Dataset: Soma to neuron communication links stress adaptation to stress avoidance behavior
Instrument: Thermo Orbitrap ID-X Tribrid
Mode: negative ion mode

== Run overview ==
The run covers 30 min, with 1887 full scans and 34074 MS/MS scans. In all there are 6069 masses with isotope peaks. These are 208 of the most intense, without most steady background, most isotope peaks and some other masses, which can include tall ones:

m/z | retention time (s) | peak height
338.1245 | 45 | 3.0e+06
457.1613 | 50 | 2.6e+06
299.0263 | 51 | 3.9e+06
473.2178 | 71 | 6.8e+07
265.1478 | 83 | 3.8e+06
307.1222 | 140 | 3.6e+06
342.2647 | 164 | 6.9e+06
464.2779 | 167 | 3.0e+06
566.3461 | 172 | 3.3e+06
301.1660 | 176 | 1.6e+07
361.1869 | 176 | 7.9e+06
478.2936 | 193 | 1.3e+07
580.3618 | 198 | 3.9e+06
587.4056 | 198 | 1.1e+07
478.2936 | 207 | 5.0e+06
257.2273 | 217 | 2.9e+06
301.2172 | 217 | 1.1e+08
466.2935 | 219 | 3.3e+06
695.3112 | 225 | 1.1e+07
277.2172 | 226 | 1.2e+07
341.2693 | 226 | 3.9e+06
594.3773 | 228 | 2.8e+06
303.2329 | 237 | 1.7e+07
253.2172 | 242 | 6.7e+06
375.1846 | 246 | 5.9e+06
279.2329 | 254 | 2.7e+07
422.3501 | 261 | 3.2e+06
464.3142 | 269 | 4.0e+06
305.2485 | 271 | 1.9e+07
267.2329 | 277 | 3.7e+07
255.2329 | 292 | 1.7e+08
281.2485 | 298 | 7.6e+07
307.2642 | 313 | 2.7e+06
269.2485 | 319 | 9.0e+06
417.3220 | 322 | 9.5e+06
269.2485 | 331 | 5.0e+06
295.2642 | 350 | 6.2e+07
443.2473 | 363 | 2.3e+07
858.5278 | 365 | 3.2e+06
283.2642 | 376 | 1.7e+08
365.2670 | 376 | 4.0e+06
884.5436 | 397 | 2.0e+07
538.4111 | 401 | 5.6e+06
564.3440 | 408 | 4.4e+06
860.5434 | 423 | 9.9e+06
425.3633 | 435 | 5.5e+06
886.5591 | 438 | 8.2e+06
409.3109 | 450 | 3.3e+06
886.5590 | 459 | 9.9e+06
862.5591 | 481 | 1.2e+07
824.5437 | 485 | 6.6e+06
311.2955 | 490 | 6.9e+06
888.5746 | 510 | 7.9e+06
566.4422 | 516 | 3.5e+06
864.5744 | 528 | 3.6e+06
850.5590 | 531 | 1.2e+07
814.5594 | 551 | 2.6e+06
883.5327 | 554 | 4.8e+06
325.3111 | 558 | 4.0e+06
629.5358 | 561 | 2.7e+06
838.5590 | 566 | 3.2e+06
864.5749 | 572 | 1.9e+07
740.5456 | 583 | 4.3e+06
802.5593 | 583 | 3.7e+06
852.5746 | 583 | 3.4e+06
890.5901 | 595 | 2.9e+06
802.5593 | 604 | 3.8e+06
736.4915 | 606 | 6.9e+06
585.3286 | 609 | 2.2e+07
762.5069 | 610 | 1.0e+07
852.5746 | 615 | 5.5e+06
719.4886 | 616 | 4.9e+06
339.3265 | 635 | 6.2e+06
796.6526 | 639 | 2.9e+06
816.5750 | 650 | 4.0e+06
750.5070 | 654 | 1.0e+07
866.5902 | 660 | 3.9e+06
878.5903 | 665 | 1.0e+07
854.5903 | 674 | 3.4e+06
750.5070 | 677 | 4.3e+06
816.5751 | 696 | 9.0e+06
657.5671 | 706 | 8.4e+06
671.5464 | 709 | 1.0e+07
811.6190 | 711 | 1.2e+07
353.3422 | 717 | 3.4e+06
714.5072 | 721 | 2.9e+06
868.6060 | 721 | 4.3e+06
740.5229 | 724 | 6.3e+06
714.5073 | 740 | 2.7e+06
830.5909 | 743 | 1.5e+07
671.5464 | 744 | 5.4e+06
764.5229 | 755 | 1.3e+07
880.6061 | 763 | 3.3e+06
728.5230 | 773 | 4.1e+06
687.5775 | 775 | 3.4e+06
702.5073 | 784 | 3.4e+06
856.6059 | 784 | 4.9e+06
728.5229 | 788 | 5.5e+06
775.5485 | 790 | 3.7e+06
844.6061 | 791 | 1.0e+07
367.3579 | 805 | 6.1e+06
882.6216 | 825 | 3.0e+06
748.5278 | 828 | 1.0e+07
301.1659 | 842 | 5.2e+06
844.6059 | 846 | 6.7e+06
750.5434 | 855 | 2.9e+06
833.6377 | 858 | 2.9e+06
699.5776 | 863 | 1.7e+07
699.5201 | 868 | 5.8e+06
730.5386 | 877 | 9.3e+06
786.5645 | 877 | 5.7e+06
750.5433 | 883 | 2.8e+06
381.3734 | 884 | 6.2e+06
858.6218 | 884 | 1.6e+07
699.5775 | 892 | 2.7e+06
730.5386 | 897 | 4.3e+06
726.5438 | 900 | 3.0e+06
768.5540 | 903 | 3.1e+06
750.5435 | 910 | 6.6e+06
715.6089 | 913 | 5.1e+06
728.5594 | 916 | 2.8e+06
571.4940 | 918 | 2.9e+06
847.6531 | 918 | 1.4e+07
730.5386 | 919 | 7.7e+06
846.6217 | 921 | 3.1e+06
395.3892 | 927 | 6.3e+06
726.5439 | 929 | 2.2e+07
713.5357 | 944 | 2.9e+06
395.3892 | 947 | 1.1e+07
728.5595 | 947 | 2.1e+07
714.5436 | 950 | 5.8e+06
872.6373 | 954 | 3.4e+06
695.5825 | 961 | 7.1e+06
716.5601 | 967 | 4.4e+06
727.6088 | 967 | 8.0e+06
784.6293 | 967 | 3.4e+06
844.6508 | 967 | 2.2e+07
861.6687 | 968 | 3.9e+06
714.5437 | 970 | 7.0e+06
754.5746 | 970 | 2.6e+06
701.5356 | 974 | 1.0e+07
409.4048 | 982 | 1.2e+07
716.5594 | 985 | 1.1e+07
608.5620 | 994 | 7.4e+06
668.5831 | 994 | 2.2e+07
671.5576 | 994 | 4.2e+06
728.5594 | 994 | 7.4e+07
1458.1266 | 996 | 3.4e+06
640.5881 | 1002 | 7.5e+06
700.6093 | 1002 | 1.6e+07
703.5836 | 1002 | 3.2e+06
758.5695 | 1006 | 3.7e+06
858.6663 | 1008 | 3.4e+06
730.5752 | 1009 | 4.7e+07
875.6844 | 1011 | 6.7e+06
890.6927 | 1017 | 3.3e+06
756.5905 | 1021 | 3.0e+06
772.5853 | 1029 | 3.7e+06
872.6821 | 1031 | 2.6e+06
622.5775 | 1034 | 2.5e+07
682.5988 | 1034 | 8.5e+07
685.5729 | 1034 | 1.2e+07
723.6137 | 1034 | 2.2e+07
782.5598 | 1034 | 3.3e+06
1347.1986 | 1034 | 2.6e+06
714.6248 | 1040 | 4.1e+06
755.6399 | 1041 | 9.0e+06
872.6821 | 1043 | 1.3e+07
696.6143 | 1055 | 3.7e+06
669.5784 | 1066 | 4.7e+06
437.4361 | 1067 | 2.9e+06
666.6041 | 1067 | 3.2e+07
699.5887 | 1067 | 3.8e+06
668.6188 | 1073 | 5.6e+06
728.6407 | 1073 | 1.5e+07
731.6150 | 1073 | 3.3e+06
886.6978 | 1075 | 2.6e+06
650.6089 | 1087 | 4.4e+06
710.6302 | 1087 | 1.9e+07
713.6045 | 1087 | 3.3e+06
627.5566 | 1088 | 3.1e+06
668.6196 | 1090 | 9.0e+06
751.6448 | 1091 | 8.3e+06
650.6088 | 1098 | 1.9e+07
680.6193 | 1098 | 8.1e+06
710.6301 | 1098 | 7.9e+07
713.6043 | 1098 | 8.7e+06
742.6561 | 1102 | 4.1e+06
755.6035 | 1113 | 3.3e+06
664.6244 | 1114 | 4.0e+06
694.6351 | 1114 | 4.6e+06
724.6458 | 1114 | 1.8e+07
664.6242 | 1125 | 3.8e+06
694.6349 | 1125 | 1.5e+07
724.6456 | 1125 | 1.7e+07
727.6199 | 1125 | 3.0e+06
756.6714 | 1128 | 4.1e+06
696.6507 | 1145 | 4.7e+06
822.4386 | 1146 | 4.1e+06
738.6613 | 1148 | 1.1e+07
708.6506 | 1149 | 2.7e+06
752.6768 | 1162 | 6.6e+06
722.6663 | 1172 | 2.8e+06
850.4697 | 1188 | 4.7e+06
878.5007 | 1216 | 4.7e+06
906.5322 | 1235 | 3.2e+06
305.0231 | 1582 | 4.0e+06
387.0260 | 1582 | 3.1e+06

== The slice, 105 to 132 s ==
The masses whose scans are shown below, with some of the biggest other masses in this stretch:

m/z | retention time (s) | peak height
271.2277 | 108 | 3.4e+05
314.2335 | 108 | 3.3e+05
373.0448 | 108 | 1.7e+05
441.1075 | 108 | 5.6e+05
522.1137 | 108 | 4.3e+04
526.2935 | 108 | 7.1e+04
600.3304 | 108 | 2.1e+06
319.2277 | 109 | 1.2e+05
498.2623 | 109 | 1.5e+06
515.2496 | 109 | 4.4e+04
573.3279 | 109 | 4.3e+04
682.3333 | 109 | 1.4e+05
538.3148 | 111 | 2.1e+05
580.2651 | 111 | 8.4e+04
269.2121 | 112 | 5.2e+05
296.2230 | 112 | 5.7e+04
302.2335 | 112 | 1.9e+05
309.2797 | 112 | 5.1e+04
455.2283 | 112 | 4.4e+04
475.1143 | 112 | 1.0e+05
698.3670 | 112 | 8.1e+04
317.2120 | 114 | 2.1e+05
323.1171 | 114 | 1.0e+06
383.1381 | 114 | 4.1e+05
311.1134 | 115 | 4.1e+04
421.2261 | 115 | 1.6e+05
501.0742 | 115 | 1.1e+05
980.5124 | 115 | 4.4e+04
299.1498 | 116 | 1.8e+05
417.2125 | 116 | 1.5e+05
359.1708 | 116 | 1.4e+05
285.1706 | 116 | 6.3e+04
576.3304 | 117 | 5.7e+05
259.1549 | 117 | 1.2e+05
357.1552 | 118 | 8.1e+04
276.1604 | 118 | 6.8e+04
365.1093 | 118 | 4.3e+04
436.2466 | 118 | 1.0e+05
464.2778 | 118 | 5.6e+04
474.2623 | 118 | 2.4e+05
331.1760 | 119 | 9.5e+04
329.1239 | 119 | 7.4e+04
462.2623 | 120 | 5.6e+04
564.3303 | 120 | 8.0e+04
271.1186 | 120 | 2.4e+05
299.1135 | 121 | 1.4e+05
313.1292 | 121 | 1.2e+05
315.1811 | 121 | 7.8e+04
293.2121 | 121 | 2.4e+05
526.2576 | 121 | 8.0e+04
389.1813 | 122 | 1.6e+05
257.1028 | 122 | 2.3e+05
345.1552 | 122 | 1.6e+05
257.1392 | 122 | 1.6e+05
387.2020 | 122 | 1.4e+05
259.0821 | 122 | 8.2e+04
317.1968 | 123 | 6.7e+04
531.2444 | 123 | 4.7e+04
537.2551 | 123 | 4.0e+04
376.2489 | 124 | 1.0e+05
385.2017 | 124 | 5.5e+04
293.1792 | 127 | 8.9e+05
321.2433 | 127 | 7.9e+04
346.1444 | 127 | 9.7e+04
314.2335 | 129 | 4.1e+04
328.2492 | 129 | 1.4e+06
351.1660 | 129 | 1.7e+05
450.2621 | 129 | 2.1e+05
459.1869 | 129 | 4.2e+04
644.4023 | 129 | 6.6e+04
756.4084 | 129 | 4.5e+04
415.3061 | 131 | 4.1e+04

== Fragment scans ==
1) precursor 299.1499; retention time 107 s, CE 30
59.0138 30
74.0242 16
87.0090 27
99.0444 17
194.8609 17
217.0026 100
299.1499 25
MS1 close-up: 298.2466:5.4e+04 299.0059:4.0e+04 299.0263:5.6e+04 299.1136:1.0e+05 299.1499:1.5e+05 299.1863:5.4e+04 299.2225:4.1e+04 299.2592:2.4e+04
Best ion formula, uncertain: C15H23O6-. Another ion of the same compound would help confirm this. The spectrum may be mixed.

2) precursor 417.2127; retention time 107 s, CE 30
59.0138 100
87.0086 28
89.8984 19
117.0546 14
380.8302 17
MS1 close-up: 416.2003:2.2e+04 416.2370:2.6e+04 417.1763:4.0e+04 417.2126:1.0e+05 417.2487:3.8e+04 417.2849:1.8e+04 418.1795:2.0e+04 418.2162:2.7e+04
Best ion formula, uncertain: C20H33O9-.
Peak assignments:
- m/z 87.0086 C3H3O3-
- m/z 59.0138 C2H3O2-

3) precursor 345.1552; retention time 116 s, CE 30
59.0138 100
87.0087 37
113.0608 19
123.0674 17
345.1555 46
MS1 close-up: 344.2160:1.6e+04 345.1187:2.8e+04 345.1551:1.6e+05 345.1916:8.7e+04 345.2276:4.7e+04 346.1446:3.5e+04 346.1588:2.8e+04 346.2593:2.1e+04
Ion formula C16H25O8-; adduct and structure open.
Peak assignments:
- m/z 345.1555 C16H25O8- precursor
- m/z 113.0608 C6H9O2-
- m/z 87.0087 C3H3O3-
- m/z 59.0138 C2H3O2-

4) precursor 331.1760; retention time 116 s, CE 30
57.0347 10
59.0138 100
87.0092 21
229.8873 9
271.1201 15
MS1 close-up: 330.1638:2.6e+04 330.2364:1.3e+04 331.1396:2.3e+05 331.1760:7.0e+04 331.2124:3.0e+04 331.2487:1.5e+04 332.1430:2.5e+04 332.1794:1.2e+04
Ion formula C16H27O7-; adduct and structure open.
Peak assignments:
- m/z 87.0092 C3H3O3-
- m/z 59.0138 C2H3O2-
- m/z 57.0347 C3H5O-

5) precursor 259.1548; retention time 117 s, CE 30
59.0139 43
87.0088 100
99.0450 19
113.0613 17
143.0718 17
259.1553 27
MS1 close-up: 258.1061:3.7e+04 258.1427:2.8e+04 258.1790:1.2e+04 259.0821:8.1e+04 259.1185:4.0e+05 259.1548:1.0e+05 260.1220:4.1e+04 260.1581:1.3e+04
Ion formula C13H23O5-; adduct and structure open.
Peak assignments:
- m/z 259.1553 C13H23O5- precursor
- m/z 143.0718 C7H11O3-
- m/z 113.0613 C6H9O2-
- m/z 99.0450 C5H7O2-
- m/z 87.0088 C3H3O3-
- m/z 59.0139 C2H3O2-

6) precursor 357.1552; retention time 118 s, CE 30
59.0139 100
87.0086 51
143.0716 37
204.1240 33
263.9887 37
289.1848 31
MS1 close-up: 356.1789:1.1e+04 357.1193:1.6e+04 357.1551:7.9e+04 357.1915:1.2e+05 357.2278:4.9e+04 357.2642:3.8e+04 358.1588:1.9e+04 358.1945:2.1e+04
Ion formula C17H25O8-; adduct and structure open.
Peak assignments:
- m/z 143.0716 C7H11O3-
- m/z 87.0086 C3H3O3-
- m/z 59.0139 C2H3O2-

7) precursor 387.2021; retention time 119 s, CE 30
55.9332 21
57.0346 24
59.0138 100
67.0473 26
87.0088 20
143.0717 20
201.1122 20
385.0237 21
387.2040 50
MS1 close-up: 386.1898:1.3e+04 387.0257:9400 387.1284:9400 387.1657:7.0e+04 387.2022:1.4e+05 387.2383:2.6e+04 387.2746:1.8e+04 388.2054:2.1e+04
Ion formula C19H31O8-; adduct and structure open.
Peak assignments:
- m/z 387.2040 C19H31O8- precursor
- m/z 143.0717 C7H11O3-
- m/z 87.0088 C3H3O3-
- m/z 59.0138 C2H3O2-
- m/z 57.0346 C3H5O-

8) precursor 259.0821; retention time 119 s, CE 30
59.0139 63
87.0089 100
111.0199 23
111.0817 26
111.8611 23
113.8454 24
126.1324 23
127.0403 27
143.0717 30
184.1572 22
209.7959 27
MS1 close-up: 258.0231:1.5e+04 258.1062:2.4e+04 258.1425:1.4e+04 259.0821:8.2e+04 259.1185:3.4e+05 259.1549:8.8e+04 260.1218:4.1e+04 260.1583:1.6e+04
Best ion formula, uncertain: C11H15O7-. The spectrum may be mixed.
Peak assignments:
- m/z 143.0717 C7H11O3-
- m/z 127.0403 C6H7O3-
- m/z 111.0817 C7H11O-
- m/z 87.0089 C3H3O3-
- m/z 59.0139 C2H3O2-
Chance of each structure for C11H16O7 [M-H]-:
- CC(=O)OC1C(C)OC(O)(C(C)=O)C1(O)C(C)=O: 10%
- CC(=O)C1(O)OC(C)C(O)(C(C)=O)C1(O)C(C)=O: 5%
- 2-acetyl-3-acetyloxy-2-ethylpentanedioic acid, CCC(C(C)=O)(C(=O)O)C(CC(=O)O)OC(C)=O: 4%
- something else: 81%

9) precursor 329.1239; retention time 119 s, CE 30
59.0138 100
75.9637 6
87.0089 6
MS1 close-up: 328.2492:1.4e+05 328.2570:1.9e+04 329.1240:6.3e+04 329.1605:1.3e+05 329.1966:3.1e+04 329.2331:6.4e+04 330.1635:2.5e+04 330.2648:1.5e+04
Ion formula C15H21O8-; adduct and structure open.
Peak assignments:
- m/z 87.0089 C3H3O3-
- m/z 59.0138 C2H3O2-

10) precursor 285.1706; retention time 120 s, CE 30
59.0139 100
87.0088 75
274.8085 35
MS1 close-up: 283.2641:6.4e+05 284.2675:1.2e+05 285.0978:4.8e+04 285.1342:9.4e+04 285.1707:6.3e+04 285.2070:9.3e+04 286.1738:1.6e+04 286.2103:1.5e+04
Ion formula C15H25O5-; adduct and structure open.
Peak assignments:
- m/z 87.0088 C3H3O3-
- m/z 59.0139 C2H3O2-

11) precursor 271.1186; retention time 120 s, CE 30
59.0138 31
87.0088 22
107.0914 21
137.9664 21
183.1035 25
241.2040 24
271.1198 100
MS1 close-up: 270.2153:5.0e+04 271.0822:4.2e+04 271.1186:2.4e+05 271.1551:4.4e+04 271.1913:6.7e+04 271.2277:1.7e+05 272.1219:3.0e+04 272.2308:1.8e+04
Best ion formula, uncertain: C13H19O6-. A better scan would help confirm this. The spectrum may be mixed.
Peak assignments:
- m/z 271.1198 C13H19O6- precursor
- m/z 183.1035 C10H15O3-
- m/z 87.0088 C3H3O3-
- m/z 59.0138 C2H3O2-

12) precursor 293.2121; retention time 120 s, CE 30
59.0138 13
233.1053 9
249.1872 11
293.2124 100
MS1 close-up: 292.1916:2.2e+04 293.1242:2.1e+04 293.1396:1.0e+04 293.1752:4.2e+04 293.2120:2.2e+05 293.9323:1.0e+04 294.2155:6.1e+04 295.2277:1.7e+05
Ion formula C18H29O3-; adduct and structure open. A better scan would help confirm this.

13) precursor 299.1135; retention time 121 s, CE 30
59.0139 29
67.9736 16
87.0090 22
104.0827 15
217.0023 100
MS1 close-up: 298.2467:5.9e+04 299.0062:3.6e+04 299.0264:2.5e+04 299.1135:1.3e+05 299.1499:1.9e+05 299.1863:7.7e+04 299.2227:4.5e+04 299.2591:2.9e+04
Best ion formula, uncertain: C14H19O7-. Another ion of the same compound would help confirm this. The spectrum may be mixed.

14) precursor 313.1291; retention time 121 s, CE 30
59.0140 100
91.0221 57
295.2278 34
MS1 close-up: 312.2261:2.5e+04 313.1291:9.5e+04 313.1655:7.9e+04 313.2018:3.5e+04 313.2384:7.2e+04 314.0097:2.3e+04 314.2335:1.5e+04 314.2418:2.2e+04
Best ion formula, uncertain: C15H21O7-. A better scan would help confirm this. The spectrum may be mixed.
Peak assignments:
- m/z 59.0140 C2H3O2-

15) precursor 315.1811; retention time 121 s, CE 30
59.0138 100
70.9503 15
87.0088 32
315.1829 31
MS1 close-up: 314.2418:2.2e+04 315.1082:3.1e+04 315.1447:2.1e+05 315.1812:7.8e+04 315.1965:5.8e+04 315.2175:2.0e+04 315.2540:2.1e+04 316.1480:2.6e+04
Ion formula C16H27O6-; adduct and structure open.
Peak assignments:
- m/z 315.1829 C16H27O6- precursor
- m/z 87.0088 C3H3O3-
- m/z 59.0138 C2H3O2-

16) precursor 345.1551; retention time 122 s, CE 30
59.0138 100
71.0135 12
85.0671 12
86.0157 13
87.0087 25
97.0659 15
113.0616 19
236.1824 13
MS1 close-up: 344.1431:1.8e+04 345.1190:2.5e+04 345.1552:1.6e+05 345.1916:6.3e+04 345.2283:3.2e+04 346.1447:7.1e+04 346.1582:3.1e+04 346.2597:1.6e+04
Ion formula C16H25O8-; adduct and structure open.
Peak assignments:
- m/z 113.0616 C6H9O2-
- m/z 97.0659 C6H9O-
- m/z 87.0087 C3H3O3-
- m/z 71.0135 C3H3O2-
- m/z 59.0138 C2H3O2-

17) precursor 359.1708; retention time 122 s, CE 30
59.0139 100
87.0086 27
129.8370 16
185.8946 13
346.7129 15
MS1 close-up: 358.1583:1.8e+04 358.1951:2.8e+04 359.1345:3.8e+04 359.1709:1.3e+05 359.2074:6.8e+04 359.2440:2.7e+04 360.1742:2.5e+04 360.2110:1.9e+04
Ion formula C17H27O8-; adduct and structure open.
Peak assignments:
- m/z 87.0086 C3H3O3-
- m/z 59.0139 C2H3O2-

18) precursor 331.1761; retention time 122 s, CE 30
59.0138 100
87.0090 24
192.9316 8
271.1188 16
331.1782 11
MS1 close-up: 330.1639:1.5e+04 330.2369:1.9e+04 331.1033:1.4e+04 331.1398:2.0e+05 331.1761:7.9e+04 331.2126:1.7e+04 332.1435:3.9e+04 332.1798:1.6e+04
Ion formula C16H27O7-; adduct and structure open.
Peak assignments:
- m/z 331.1782 C16H27O7- precursor
- m/z 271.1188 C13H19O6-
- m/z 87.0090 C3H3O3-
- m/z 59.0138 C2H3O2-

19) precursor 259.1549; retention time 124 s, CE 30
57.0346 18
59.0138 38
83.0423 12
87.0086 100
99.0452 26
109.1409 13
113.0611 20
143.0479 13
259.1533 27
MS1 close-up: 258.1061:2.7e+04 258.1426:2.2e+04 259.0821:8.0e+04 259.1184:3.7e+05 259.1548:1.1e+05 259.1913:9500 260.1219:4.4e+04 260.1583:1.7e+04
Ion formula C13H23O5-; adduct and structure open.
Peak assignments:
- m/z 259.1533 C13H23O5- precursor
- m/z 113.0611 C6H9O2-
- m/z 99.0452 C5H7O2-
- m/z 87.0086 C3H3O3-
- m/z 59.0138 C2H3O2-
- m/z 57.0346 C3H5O-

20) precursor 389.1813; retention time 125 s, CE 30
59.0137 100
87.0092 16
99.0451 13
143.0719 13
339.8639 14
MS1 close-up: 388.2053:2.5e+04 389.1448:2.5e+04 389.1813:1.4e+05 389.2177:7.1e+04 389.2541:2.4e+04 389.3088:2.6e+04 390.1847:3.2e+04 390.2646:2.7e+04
Ion formula C18H29O9-; adduct and structure open.
Peak assignments:
- m/z 143.0719 C7H11O3-
- m/z 99.0451 C5H7O2-
- m/z 87.0092 C3H3O3-
- m/z 59.0137 C2H3O2-

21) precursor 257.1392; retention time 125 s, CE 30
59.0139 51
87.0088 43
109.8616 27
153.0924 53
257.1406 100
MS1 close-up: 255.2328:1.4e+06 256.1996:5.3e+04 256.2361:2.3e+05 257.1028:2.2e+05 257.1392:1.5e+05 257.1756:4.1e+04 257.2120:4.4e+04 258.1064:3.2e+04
Ion formula C13H21O5-; adduct and structure open.
Peak assignments:
- m/z 257.1406 C13H21O5- precursor
- m/z 153.0924 C9H13O2-
- m/z 87.0088 C3H3O3-
- m/z 59.0139 C2H3O2-

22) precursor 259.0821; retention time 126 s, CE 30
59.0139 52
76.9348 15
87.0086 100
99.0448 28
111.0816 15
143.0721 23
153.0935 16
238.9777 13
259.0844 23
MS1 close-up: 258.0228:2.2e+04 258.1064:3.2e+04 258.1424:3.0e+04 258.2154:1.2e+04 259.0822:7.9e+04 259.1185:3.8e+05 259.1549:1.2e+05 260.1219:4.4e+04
Ion formula C11H15O7-; adduct and structure open.
Peak assignments:
- m/z 259.0844 C11H15O7- precursor
- m/z 143.0721 C7H11O3-
- m/z 111.0816 C7H11O-
- m/z 99.0448 C5H7O2-
- m/z 87.0086 C3H3O3-
- m/z 59.0139 C2H3O2-

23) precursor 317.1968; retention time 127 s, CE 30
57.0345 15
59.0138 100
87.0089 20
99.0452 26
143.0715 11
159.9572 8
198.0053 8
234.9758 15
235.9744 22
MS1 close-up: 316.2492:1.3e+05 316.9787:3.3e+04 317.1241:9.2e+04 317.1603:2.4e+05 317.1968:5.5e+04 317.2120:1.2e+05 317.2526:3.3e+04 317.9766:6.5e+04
Best ion formula, uncertain: C16H29O6-. The spectrum may be mixed.
Peak assignments:
- m/z 143.0715 C7H11O3-
- m/z 99.0452 C5H7O2-
- m/z 87.0089 C3H3O3-
- m/z 59.0138 C2H3O2-
- m/z 57.0345 C3H5O-

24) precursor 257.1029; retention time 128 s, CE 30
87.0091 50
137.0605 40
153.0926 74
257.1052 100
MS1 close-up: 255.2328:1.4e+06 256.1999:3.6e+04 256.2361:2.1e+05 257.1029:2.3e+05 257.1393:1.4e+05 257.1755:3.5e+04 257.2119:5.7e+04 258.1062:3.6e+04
Ion formula C12H17O6-; adduct and structure open.
Peak assignments:
- m/z 257.1052 C12H17O6- precursor
- m/z 153.0926 C9H13O2-
- m/z 137.0605 C8H9O2-
- m/z 87.0091 C3H3O3-

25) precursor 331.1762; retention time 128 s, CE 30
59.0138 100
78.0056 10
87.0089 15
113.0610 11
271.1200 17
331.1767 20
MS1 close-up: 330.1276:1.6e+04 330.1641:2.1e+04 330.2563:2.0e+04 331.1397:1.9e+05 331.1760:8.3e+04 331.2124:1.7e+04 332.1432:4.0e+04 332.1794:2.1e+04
Ion formula C16H27O7-; adduct and structure open.
Peak assignments:
- m/z 331.1767 C16H27O7- precursor
- m/z 113.0610 C6H9O2-
- m/z 87.0089 C3H3O3-
- m/z 59.0138 C2H3O2-

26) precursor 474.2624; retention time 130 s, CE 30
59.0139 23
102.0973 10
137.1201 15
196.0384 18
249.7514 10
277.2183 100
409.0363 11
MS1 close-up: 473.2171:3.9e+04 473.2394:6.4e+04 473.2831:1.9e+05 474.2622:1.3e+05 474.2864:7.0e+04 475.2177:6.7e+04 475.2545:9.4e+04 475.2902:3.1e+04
LPE 18:3, C23H42NO7P, [M-H]-; lysophosphatidylethanolamine by its class-specific fragments.
Peak assignments:
- m/z 277.2183 C18H29O2-
- m/z 196.0384 C5H11NO5P-
- m/z 59.0139 C2H3O2-

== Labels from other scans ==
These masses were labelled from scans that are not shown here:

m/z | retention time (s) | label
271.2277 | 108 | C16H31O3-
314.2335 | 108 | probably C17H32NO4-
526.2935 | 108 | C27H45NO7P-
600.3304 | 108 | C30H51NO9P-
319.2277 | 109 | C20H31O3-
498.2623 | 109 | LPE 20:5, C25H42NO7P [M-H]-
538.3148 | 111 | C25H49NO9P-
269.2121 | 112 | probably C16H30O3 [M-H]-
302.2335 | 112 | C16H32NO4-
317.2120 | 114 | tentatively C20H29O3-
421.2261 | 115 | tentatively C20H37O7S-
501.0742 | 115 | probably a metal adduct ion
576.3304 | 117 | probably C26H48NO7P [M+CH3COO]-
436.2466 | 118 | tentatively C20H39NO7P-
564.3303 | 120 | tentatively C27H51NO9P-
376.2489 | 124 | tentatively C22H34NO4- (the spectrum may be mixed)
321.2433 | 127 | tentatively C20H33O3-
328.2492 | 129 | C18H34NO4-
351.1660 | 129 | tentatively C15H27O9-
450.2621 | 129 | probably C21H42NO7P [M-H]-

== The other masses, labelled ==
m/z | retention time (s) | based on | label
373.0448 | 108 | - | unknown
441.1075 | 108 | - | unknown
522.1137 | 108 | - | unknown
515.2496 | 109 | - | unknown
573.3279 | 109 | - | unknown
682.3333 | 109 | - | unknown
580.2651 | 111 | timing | probably [M-H+CH3COONa]- of the molecule that gives 498.2623 (LPE 20:5)
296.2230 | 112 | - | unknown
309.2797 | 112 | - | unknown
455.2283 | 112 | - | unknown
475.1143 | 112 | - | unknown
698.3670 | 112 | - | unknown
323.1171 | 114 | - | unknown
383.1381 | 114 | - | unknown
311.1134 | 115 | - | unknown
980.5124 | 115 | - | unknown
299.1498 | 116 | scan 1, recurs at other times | tentatively C15H23O6- (the spectrum may be mixed) (perhaps background, or a peak's tail)
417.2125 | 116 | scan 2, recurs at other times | tentatively C20H33O9- (perhaps background, or a peak's tail)
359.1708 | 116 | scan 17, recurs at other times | C17H27O8- (perhaps background, or a peak's tail)
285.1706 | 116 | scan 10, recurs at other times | C15H25O5- (perhaps background, or a peak's tail)
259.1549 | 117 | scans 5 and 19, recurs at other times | C13H23O5- (perhaps background, or a peak's tail)
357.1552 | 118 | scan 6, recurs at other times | C17H25O8- (perhaps background, or a peak's tail)
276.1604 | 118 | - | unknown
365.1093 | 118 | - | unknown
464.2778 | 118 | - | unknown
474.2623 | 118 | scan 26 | LPE 18:3, C23H42NO7P [M-H]-
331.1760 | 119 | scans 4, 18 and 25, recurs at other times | C16H27O7- (perhaps background, or a peak's tail)
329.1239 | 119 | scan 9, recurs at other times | C15H21O8- (perhaps background, or a peak's tail)
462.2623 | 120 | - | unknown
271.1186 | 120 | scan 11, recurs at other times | tentatively C13H19O6- (the spectrum may be mixed) (perhaps background, or a peak's tail)
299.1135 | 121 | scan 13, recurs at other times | tentatively C14H19O7- (the spectrum may be mixed) (perhaps background, or a peak's tail)
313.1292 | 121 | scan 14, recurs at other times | tentatively C15H21O7- (the spectrum may be mixed) (perhaps background, or a peak's tail)
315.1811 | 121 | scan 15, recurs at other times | C16H27O6- (perhaps background, or a peak's tail)
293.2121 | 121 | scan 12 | probably C18H29O3-
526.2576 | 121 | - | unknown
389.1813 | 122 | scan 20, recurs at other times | C18H29O9- (perhaps background, or a peak's tail)
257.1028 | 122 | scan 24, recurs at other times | C12H17O6- (perhaps background, or a peak's tail)
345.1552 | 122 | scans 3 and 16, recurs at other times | C16H25O8- (perhaps background, or a peak's tail)
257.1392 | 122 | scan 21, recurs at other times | C13H21O5- (perhaps background, or a peak's tail)
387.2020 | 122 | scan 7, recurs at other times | C19H31O8- (perhaps background, or a peak's tail)
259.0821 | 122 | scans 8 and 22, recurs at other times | tentatively C11H15O7- (the spectrum may be mixed) (perhaps background, or a peak's tail)
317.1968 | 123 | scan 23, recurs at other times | tentatively C16H29O6- (the spectrum may be mixed) (perhaps background, or a peak's tail)
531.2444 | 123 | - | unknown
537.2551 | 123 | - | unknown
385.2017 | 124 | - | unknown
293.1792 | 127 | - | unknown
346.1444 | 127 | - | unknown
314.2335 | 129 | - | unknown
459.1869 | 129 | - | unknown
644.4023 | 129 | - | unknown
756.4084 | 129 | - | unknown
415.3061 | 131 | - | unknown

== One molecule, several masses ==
- At 109 s, 2 masses probably come from one molecule, LPE 20:5 (C25H42NO7P): 498.2623 [M-H]- and 580.2651 [M-H+CH3COONa]-.